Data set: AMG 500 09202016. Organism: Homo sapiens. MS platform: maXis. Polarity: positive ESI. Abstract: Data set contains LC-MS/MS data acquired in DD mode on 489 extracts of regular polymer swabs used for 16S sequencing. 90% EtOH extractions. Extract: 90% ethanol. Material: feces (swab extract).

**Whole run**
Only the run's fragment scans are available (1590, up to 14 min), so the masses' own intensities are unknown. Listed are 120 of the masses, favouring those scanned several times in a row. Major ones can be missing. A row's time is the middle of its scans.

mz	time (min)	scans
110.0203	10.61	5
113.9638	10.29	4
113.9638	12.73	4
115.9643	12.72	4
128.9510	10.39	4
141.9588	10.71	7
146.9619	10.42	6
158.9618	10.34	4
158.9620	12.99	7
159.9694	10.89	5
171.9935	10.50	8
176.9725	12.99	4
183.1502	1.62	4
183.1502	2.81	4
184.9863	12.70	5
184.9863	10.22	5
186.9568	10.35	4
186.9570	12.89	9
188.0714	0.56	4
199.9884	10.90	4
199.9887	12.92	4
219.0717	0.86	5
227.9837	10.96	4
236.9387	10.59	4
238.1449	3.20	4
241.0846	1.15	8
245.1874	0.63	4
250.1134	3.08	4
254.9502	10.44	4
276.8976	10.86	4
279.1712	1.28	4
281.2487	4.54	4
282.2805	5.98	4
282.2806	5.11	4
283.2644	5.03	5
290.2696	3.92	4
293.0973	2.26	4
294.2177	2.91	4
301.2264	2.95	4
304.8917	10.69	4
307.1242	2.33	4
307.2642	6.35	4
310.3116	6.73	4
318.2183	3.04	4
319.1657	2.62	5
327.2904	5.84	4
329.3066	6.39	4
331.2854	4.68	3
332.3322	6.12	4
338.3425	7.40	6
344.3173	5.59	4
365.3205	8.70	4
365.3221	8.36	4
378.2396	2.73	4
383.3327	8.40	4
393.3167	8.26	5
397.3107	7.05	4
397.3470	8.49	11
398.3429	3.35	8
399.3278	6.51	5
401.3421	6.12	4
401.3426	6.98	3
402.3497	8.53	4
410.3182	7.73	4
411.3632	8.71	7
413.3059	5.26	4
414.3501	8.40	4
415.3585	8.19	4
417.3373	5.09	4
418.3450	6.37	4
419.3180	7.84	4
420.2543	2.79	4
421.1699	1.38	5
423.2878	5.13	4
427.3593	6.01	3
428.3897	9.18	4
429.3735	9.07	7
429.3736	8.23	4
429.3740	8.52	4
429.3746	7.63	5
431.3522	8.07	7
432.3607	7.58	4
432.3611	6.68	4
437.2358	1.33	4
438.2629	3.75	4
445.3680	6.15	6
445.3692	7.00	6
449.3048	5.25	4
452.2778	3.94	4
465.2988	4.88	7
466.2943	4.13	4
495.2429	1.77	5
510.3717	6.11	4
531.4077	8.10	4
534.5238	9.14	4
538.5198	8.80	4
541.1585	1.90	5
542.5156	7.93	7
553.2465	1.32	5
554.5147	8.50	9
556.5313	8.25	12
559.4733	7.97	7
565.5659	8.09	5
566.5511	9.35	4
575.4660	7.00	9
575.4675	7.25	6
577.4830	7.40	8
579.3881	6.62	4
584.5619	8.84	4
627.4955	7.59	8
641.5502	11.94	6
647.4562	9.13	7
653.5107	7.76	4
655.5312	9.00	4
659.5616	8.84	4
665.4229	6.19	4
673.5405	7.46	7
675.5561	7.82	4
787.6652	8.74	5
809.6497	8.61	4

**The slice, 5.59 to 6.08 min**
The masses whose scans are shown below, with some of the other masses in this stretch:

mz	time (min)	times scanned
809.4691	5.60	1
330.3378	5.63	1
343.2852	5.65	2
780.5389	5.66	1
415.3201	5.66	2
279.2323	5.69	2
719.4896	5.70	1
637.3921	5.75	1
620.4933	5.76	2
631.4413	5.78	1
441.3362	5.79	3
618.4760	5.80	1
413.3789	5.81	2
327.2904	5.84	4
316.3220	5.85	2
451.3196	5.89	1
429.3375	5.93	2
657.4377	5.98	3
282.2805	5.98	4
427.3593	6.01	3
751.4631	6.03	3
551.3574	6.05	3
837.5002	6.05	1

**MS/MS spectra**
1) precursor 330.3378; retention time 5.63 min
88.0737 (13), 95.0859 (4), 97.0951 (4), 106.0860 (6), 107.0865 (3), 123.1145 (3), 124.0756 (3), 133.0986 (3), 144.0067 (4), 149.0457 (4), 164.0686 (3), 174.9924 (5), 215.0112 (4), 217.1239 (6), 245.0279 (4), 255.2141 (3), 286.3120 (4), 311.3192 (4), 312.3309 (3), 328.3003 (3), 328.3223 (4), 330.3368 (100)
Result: Composition C20H44NO2+; not identified further.

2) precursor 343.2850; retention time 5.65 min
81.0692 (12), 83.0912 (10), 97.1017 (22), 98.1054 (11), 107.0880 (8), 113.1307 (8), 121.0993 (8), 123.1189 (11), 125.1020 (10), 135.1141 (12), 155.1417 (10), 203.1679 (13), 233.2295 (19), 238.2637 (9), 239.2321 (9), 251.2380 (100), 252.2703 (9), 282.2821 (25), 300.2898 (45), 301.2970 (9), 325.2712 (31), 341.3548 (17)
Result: Likely formula C20H38O4 ([M+H]+, ion C20H39O4+).

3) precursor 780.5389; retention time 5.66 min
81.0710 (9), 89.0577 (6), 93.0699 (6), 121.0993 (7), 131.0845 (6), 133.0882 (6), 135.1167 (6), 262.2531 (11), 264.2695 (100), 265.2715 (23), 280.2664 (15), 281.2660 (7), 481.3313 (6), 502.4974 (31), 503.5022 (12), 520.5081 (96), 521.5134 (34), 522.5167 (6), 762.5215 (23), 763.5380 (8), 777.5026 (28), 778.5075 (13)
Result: Peaks explained: 520.5081 C34H66NO2+, 264.2695 C18H34N+. Likely the lipid PI-Cer 34:1;O2 (C40H78NO11P, [M+H]+). Confidence 0.75.

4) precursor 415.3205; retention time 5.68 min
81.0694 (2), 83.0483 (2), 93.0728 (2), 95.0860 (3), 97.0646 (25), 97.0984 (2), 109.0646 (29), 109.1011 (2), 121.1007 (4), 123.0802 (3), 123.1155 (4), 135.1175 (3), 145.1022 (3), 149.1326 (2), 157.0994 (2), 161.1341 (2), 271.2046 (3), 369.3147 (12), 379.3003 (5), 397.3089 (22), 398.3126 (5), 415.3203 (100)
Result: Neutral losses: H2O to 397.3089, 2 H2O to 379.3003, CH2O2 to 369.3147. [M+H]+ of C27H42O3; a weak lead is Delta4-dafachronate, CC(CCCC(C)C1CCC2C3CCC4=CC(=O)CCC4(C)C3CCC12C)C(=O)O or something close to it. Confidence 0.50. Class: Steroids and steroid derivatives.
Possible structures for C27H42O3 [M+H]+ (probability): Delta4-dafachronate, CC(CCCC(C)C1CCC2C3CCC4=CC(=O)CCC4(C)C3CCC12C)C(=O)O, p=0.35 | CC(C)CCCC(C(=O)O)C1CCC2C3CCC4=CC(=O)CCC4(C)C3CCC12C (in silico), p=0.05 | other, p=0.60

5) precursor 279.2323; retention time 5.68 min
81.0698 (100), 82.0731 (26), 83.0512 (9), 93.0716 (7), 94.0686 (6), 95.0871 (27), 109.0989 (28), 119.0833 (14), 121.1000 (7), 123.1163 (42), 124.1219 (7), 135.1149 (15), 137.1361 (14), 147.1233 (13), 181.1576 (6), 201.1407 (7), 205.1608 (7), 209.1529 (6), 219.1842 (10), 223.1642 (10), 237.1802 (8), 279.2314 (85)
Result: Composition C18H31O2+; not identified further. A better scan would help confirm this.

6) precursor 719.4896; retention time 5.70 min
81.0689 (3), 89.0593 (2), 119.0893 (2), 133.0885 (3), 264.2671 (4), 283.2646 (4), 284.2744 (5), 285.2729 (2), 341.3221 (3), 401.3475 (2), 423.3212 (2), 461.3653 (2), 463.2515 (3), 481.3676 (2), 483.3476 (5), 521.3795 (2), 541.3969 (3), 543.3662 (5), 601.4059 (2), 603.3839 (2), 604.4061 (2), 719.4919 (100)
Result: Small ions: 89.0593 C4H9O2+. No formula scored well. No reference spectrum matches.

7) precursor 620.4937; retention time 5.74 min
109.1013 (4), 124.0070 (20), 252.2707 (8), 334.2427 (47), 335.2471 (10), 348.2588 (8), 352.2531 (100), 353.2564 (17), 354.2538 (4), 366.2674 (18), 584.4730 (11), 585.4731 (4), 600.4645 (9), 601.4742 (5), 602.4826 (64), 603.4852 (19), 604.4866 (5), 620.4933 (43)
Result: Neutral losses: H2O to 602.4826, 2 H2O to 584.4730. No formula scored well. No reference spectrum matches.

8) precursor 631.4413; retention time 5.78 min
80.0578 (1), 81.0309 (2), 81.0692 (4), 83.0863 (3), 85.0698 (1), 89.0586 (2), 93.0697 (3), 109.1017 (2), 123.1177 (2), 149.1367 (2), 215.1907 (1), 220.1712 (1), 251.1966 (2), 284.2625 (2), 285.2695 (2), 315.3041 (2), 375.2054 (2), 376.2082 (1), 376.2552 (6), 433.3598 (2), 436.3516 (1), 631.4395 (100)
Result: Best ion formula, uncertain: C32H64NaO10+. This ion alone may not settle the call.

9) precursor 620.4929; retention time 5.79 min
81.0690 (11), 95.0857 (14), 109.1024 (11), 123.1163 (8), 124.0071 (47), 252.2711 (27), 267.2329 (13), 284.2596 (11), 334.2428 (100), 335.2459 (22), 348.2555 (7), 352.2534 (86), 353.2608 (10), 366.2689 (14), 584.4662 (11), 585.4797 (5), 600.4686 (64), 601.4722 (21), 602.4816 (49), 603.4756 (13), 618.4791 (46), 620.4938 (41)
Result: Neutral losses: H2O to 602.4816. Small ions: 109.1024 C8H13+, 95.0857 C7H11+. Tentative formulas, best first: C34H70NO6S+, score 0.58. Top candidate: [M+H]+ of C34H69NO6S. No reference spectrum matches.

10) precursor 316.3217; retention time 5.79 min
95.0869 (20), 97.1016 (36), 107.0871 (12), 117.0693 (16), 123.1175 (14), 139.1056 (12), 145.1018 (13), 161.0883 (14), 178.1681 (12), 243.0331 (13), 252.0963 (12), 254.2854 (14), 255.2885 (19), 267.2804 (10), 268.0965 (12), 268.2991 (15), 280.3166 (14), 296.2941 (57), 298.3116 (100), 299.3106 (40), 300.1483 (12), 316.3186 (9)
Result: Neutral losses: H2O to 298.3116. Fragments: 298.3116 C19H40NO+, 97.1016 C7H13+, 95.0869 C7H11+. Likely formula C19H41NO2 ([M+H]+, ion C19H42NO2+).

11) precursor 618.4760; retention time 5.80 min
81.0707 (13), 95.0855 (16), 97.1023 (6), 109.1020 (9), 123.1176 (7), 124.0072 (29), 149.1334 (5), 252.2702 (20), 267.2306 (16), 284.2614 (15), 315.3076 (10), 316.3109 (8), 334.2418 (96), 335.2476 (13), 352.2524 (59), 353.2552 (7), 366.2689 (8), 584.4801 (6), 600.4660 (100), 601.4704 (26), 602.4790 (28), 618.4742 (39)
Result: Neutral losses: H2O to 600.4660. [M+H]+ of C34H67NO6S; probably CCCCCCCCC=CCCCCC(O)C(=O)NC(CS(=O)(=O)O)C(O)CCCCCCCCCCCCCCC or a near isomer. Confidence 0.71. Class: Fatty Acyls.

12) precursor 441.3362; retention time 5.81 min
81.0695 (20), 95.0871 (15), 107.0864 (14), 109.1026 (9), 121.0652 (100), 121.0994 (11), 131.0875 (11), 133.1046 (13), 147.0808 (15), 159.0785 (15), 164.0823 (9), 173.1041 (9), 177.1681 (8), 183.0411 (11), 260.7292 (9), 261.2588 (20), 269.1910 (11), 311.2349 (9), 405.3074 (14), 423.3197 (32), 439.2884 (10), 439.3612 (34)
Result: Assigned product ions: 261.2588 C19H33+, 121.0652 C8H9O+. Best ion formula, uncertain: C29H45O3+. Confidence 0.85.

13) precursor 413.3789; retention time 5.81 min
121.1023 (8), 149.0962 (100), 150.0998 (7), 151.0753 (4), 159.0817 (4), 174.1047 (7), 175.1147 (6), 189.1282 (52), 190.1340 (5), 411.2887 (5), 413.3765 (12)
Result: [M+H-H2O]+ of C29H50O2; a weak lead is alpha-Tocopherol, Cc1c(C)c2c(c(C)c1O)CCC(C)(CCCC(C)CCCC(C)CCCC(C)C)O2 or something close to it. Confidence 0.59.

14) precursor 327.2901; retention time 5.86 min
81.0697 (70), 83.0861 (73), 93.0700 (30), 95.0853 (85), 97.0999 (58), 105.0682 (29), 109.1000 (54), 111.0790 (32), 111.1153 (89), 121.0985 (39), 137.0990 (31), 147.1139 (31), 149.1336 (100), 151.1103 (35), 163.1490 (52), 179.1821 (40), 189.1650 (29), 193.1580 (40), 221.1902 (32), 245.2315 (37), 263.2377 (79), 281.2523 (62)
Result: A weak lead: FA 18:1;O ethyl ester, C20H38O3, [M+H]+.

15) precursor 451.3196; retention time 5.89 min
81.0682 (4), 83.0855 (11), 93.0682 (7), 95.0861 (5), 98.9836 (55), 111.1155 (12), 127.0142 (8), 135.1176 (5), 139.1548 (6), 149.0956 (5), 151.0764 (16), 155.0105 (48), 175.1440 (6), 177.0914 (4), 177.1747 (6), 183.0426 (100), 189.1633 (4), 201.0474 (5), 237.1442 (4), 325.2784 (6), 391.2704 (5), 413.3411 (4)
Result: Likely formula C28H44O3 ([M+Na]+, ion C28H44NaO3+). Confidence 0.79. Class: Steroids and steroid derivatives. This ion alone may not settle the call.

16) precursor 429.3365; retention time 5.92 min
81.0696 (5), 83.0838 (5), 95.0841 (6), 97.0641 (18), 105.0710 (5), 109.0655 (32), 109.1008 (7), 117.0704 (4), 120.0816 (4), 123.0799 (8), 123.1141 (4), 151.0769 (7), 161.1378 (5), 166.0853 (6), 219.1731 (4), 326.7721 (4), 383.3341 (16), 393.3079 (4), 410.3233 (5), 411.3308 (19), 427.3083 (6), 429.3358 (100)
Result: Appears at about the same time as scan 15, and together they fit one molecule, C28H44O3, as [M+Na]+ there and [M+H]+ here. Without that clue: Small ions: 151.0769 C9H11O2+, 109.1008 C8H13+, 109.0655 C7H9O+, 105.0710 C8H9+, 81.0696 C6H9+. No formula scored well. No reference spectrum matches.

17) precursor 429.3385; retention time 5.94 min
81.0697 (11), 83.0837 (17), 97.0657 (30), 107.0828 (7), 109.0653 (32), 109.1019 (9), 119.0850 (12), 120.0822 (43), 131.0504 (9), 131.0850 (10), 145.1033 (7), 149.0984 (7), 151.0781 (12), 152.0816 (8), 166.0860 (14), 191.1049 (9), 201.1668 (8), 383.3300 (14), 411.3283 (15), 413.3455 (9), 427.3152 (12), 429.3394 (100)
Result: Appears at about the same time as scan 15, and the two masses fit one molecule, C28H44O3, as [M+Na]+ there and [M+H]+ here. Without that clue: Neutral losses: H2O to 411.3283. Small ions: 152.0816 C7H10N3O+, 120.0822 C8H10N+, 109.1019 C8H13+, 97.0657 C6H9O+, 81.0697 C6H9+. No formula scored well. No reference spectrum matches.

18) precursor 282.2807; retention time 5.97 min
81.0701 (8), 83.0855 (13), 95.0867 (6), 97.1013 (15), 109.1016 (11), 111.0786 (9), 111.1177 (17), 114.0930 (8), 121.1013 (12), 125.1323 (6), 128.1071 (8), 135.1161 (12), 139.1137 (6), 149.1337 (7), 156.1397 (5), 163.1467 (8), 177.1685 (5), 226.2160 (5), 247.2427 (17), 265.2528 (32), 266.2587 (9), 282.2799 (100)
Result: Neutral losses: H2O + NH3 to 247.2427. A weak lead: FA 18:1 amide, C18H35NO, [M+H]+. Confidence 0.51.

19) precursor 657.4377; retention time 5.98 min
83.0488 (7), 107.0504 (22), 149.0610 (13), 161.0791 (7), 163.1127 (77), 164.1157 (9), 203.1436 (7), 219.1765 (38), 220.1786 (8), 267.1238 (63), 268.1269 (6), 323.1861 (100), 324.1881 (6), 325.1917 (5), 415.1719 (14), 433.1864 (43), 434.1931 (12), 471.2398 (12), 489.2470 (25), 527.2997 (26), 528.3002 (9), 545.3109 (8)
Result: [M+H]+ of C39H60O8; best candidate, uncertain: CC(C)(C)c1cc(CCC(=O)OCC(CO)(CO)COC(=O)CCc2cc(C(C)(C)C)c(O)c(C(C)(C)C)c2)cc(C(C)(C)C)c1O. Confidence 0.62.
Possible structures for C39H60O8 [M+H]+ (probability): CC(C)(C)c1cc(CCC(=O)OCC(CO)(CO)COC(=O)CCc2cc(C(C)(C)C)c(O)c(C(C)(C)C)c2)cc(C(C)(C)C)c1O, p=0.62 | CC(C)(C)c1cc(CCC(=O)OCC(C)(COC(=O)CCc2cc(C(C)(C)C)c(O)c(C(C)(C)C)c2)C(O)O)cc(C(C)(C)C)c1O, p=0.07 | other, p=0.31

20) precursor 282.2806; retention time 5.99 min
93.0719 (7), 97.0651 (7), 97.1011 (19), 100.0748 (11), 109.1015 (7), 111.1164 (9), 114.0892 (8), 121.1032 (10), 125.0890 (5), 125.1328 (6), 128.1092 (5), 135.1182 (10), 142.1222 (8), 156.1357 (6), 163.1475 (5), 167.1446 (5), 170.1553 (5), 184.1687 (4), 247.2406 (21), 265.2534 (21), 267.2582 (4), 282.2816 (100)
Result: Neutral losses: NH3 to 265.2534. Fragment formulas: 265.2534 C18H33O+, 142.1222 C8H16NO+, 135.1182 C10H15+, 111.1164 C8H15+, 97.1011 C7H13+, 97.0651 C6H9O+. A weak lead: FA 18:1 amide, C18H35NO, [M+H]+.

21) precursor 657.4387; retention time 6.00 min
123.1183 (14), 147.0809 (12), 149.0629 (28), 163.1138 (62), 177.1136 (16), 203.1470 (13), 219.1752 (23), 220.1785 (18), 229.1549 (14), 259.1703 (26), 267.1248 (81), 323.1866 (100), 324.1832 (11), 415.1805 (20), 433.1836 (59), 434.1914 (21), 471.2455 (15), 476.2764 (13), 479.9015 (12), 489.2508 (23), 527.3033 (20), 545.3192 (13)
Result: Composition C39H61O8+; not identified further. A better scan would help confirm this.

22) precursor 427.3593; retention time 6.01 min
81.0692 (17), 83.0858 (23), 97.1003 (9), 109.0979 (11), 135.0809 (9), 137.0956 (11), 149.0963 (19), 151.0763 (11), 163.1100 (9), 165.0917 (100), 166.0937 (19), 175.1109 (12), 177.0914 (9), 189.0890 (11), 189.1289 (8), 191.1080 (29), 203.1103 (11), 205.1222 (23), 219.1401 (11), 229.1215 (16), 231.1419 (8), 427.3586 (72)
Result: Likely formula C29H46O2 ([M+H]+, ion C29H47O2+). Confidence 0.78.
Possible structures for C29H46O2 [M+H]+ (probability): CC(C)=CCCC(C)=CCCC(C)CCCC1(C)CCc2c(C)c(O)c(C)c(C)c2O1, p=0.39 | C=CC(C(C)CCC=C(C)CCCC(C)C)C1(C)CCc2c(C)c(O)c(C)c(C)c2O1, p=0.04 | other, p=0.57

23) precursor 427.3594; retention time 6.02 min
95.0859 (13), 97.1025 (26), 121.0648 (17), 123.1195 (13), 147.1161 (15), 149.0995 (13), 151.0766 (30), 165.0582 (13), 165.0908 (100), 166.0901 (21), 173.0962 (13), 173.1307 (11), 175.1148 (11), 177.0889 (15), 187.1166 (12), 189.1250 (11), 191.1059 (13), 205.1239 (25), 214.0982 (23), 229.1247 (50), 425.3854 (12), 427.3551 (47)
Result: Best ion formula, uncertain: C29H47O2+.

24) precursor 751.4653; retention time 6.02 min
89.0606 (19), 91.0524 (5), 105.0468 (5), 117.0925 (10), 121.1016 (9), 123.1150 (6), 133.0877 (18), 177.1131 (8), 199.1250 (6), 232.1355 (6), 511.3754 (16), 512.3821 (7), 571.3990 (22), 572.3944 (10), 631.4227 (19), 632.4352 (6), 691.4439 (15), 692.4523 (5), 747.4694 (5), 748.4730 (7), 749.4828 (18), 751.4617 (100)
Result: Neutral losses: C2H4O2 to 691.4439, C6H12O6 to 571.3990. Small ions: 121.1016 C9H13+, 89.0606 C4H9O2+. No formula scored well. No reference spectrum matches.

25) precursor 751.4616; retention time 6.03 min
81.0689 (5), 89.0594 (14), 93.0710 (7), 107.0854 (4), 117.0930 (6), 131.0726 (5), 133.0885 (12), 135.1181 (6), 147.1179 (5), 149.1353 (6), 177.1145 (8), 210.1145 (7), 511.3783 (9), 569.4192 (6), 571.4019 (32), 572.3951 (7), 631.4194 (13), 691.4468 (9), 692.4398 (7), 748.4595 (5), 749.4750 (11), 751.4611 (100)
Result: Small ions: 147.1179 C11H15+, 135.1181 C10H15+, 107.0854 C8H11+, 93.0710 C7H9+, 89.0594 C4H9O2+. No formula scored well. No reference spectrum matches.

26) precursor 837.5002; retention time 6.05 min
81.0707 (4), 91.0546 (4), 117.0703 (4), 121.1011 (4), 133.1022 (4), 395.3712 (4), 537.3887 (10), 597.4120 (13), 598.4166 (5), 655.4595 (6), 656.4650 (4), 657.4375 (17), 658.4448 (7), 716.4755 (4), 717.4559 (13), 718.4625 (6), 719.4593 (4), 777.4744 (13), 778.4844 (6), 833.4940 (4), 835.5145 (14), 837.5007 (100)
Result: Neutral losses: C6H12O6 to 657.4375. Small ions: 133.1022 C10H13+, 121.1011 C9H13+, 117.0703 C9H9+, 91.0546 C7H7+, 81.0707 C6H9+. No formula scored well. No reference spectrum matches.

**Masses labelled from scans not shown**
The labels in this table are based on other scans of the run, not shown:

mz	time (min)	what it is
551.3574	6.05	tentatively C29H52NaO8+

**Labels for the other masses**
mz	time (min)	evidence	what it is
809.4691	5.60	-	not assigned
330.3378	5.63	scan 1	probably C20H44NO2+
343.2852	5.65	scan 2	probably C20H38O4 [M+H]+
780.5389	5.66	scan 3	likely PI-Cer 34:1;O2, C40H78NO11P [M+H]+
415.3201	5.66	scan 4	tentatively Delta4-dafachronate or an isomer, C27H42O3 [M+H]+
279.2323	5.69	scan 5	probably C18H31O2+
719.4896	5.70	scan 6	not assigned
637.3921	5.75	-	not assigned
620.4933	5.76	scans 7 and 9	not assigned
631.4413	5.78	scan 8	tentatively C32H64NaO10+
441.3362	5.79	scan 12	tentatively C29H45O3+
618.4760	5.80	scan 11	likely CCCCCCCCC=CCCCCC(O)C(=O)NC(CS(=O)(=O)O)C(O)CCCCCCCCCCCCCCC or an isomer, C34H67NO6S [M+H]+
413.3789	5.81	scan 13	tentatively alpha-Tocopherol or an isomer, C29H50O2 [M+H-H2O]+
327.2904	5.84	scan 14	tentatively FA 18:1;O ethyl ester, C20H38O3 [M+H]+
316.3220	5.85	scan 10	probably C19H41NO2 [M+H]+
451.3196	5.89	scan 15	probably C28H44O3 [M+Na]+
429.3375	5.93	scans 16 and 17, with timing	probably [M+H]+ of the molecule that gives 451.3196 (C28H44O3)
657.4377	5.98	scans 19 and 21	tentatively CC(C)(C)c1cc(CCC(=O)OCC(CO)(CO)COC(=O)CCc2cc(C(C)(C)C)c(O)c(C(C)(C)C)c2)cc(C(C)(C)C)c1O, C39H60O8 [M+H]+, usually a lab contaminant
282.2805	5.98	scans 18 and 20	tentatively FA 18:1 amide, C18H35NO [M+H]+, usually a lab contaminant
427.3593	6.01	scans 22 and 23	probably C29H46O2 [M+H]+
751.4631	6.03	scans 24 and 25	not assigned
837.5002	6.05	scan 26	not assigned

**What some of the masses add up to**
- At 5.89 min, 2 masses probably come from one molecule, C28H44O3: 451.3196 [M+Na]+ and 429.3375 [M+H]+.